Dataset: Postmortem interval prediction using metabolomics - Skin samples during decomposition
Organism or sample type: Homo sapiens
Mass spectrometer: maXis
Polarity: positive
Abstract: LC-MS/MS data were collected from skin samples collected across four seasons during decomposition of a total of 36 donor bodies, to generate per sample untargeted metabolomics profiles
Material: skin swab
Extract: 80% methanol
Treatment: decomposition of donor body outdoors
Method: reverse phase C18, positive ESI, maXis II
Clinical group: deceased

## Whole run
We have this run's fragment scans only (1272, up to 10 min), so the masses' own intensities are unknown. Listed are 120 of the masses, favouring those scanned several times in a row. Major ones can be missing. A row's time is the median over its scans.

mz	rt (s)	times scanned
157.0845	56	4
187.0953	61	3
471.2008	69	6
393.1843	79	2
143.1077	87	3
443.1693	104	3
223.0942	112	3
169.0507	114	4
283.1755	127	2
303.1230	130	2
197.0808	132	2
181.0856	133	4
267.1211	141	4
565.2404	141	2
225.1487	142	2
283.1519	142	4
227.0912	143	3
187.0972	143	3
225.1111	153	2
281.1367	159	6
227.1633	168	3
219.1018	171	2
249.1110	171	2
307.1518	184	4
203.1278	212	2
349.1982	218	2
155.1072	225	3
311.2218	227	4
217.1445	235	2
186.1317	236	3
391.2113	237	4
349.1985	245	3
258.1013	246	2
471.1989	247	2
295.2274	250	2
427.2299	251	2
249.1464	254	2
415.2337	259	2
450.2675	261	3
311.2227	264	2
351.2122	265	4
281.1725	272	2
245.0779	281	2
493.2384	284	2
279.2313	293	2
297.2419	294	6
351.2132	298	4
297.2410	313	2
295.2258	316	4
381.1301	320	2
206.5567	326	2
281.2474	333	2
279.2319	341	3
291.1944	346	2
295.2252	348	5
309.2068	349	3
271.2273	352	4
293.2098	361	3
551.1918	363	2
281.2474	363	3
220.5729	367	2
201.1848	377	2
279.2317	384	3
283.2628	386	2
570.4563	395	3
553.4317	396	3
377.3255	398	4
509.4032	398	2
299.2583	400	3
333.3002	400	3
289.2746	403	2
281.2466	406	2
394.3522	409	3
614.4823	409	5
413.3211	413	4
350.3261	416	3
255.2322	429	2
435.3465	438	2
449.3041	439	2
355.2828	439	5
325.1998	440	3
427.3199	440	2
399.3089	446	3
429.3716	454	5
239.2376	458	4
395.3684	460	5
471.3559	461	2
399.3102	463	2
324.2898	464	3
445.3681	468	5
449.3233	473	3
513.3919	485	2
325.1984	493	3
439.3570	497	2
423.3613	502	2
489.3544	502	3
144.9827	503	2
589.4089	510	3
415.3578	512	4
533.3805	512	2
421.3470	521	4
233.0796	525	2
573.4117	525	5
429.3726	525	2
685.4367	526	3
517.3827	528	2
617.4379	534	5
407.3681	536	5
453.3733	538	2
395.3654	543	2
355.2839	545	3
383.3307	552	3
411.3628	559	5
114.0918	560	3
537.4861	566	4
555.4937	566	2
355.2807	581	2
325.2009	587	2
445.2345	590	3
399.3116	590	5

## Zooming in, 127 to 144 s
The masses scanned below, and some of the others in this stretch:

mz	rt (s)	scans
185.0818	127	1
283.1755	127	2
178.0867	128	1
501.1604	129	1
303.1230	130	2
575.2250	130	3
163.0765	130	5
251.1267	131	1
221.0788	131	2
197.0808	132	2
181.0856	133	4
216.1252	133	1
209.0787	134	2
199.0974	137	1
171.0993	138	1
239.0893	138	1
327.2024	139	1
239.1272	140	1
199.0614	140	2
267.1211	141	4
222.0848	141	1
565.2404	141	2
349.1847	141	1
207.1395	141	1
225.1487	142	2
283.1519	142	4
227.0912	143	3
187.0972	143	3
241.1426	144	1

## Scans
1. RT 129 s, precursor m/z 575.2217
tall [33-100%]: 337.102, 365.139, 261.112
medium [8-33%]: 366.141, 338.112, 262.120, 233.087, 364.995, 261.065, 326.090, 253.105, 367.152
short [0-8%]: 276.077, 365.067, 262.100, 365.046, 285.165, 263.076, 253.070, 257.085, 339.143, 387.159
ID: Likely formula C31H36O9 ([M+Na]+, ion C31H36NaO9+). This scan alone may not settle the call. (p = 0.74).
Peaks: 257.085 C8H17O9+; 337.102 C18H18NaO5+

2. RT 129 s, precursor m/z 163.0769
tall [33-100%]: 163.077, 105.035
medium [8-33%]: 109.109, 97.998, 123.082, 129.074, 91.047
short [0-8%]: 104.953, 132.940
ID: Ion formula probably C10H11O2+. This scan alone may not settle the call.

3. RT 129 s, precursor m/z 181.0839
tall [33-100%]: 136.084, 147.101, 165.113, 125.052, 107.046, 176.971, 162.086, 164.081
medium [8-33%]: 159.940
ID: Ion formula probably C10H13O3+. This scan alone may not settle the call.

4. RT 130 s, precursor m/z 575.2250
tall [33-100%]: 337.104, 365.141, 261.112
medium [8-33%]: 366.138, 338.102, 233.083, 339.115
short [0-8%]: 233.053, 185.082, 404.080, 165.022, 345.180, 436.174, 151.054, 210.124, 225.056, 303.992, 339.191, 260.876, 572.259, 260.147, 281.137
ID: Likely formula C31H36O9 ([M+Na]+, ion C31H36NaO9+). This scan alone may not settle the call. (p = 0.74).
Peaks: 185.082 C9H13O4+; 225.056 C14H9O3+; 233.083 C13H13O4+; 339.191 C20H28NaO3+; 345.180 C22H26NaO2+; 365.141 C22H21O5+

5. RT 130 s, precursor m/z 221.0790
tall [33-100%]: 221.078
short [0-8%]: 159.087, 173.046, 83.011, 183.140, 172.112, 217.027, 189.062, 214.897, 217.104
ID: Ion formula probably C10H14NaO4+. This ion alone may not settle the call.

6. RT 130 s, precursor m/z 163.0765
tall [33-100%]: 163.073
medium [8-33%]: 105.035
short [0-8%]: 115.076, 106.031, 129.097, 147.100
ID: Ion formula probably C10H11O2+. This scan alone may not settle the call.

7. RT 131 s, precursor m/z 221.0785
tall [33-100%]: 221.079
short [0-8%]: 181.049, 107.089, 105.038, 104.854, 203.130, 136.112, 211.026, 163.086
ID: Ion formula probably C10H14NaO4+. This ion alone may not settle the call.

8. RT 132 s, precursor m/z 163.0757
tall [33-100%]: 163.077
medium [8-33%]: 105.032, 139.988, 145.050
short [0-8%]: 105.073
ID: Ion formula C10H11O2+; adduct and structure open. This scan alone may not settle the call. (p = 0.98).
Possible structures (probability): 0.26 Benzoylacetone, CC(=O)CC(=O)c1ccccc1 as [M+H]+; 0.19 Allyl benzoate, C=CCOC(=O)c1ccccc1 as [M+H]+; 0.03 3-hydroxypropyl benzoate, O=C(OCCCO)c1ccccc1 as [M+H-H2O]+; 0.52 something else
Peaks: 105.032 C7H5O+ (loss of C3H6O); 163.077 C10H11O2+ (precursor)

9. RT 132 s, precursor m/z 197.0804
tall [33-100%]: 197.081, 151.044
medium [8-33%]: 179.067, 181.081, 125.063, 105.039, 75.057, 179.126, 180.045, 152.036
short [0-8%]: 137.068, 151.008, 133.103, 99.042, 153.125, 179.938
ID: Ion formula C10H13O4+; adduct and structure open. This scan alone may not settle the call.

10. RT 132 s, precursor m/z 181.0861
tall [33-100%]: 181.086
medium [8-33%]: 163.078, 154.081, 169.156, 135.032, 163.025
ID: Ion formula C10H13O3+; adduct and structure open. This scan alone may not settle the call.

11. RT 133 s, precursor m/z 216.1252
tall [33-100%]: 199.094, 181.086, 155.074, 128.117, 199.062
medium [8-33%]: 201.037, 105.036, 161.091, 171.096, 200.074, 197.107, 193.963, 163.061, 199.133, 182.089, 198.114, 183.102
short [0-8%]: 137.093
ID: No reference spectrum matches. Formula: undetermined. Mass differences fit H2O to 198.114.

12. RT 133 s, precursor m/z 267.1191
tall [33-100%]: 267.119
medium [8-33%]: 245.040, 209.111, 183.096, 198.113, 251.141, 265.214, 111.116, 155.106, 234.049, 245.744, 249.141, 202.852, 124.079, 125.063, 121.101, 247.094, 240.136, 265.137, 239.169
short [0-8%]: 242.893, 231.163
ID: Ion formula probably C12H20NaO5+. This ion alone may not settle the call.

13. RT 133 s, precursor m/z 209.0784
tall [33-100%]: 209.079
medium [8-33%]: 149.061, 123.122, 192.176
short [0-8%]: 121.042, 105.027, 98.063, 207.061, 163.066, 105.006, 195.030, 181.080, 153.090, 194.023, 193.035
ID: Ion formula probably C11H13O4+. This scan alone may not settle the call.

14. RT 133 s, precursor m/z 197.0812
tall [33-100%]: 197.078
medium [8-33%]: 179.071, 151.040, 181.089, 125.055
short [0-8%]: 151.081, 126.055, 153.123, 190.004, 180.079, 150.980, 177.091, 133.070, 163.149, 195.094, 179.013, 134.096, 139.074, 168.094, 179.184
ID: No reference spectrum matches. Formula: undetermined. Mass differences fit H2O to 179.071, C2H6O to 151.040.

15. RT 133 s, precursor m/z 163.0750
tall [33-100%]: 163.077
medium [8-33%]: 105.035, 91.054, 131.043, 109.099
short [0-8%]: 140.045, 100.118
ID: Likely formula C10H10O2 ([M+H]+, ion C10H11O2+).

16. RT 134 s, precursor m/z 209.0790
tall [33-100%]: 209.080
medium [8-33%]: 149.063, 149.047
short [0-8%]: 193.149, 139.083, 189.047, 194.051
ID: Ion formula probably C11H13O4+. This scan alone may not settle the call.

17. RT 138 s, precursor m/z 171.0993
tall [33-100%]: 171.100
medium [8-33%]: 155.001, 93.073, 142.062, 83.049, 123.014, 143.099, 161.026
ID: Ion formula probably C9H15O3+. This scan alone may not settle the call.

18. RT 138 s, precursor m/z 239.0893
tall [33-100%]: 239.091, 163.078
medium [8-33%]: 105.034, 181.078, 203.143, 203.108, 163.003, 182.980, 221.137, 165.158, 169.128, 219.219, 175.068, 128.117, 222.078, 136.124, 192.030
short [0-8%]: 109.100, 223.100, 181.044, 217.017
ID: Ion formula probably C12H15O5+. This scan alone may not settle the call. Much of the strong signal is not assigned to this ion.

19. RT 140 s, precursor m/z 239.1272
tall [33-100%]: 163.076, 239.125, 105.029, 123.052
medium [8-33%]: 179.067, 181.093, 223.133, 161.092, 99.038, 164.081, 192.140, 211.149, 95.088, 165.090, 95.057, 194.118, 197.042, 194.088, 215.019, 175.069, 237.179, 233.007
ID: Ion formula C13H19O4+; adduct and structure open. This scan alone may not settle the call.

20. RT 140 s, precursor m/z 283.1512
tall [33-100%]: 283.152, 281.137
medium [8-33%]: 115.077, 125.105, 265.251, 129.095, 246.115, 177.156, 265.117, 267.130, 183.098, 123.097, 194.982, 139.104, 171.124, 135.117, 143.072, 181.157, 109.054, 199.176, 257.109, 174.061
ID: Ion formula probably C15H23O5+. This scan alone may not settle the call.

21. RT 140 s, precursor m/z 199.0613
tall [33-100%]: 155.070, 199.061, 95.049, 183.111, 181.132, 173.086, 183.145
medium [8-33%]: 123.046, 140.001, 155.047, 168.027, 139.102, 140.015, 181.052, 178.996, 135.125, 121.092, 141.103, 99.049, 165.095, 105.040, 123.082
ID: Ion formula C9H11O5+; adduct and structure open. This scan alone may not settle the call. Much of the strong signal is not assigned to this ion.

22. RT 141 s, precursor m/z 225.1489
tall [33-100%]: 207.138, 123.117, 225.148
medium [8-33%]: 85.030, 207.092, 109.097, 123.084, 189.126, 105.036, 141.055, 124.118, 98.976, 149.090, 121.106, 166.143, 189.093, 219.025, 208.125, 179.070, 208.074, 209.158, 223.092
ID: Ion formula probably C13H21O3+.

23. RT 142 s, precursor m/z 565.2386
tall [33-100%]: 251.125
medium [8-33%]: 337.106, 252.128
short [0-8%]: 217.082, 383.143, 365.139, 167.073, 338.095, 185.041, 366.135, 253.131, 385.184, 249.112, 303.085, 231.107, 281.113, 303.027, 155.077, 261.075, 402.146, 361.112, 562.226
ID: Ion formula probably C30H38NaO9+. (p = 0.57).
Peaks: 185.041 C6H10NaO5+; 217.082 C11H14NaO3+; 251.125 C12H20NaO4+; 383.143 C20H24NaO6+

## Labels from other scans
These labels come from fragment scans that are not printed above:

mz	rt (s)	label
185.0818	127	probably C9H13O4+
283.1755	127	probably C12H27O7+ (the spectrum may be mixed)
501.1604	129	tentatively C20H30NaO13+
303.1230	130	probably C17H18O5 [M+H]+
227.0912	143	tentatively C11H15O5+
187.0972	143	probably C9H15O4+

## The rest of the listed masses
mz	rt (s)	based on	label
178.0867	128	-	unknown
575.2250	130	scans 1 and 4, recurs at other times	probably C31H36O9 [M+Na]+ (perhaps background, or a peak's tail)
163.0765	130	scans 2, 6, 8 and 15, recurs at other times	probably C10H10O2 [M+H]+ (perhaps background, or a peak's tail)
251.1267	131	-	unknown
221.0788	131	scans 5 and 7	tentatively C10H14NaO4+
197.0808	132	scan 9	probably C10H13O4+
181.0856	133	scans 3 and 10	tentatively C10H13O3+
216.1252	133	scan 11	unknown
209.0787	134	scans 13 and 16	tentatively C11H13O4+
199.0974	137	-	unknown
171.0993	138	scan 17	tentatively C9H15O3+
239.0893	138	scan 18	tentatively C12H15O5+ (the spectrum may be mixed)
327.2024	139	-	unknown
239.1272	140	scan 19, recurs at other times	probably C13H19O4+ (perhaps background, or a peak's tail)
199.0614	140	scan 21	probably C9H11O5+ (the spectrum may be mixed)
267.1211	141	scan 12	tentatively C12H20NaO5+
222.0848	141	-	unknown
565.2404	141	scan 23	tentatively C30H38NaO9+
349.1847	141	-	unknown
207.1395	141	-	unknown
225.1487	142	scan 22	tentatively C13H21O3+
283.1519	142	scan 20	tentatively C15H23O5+
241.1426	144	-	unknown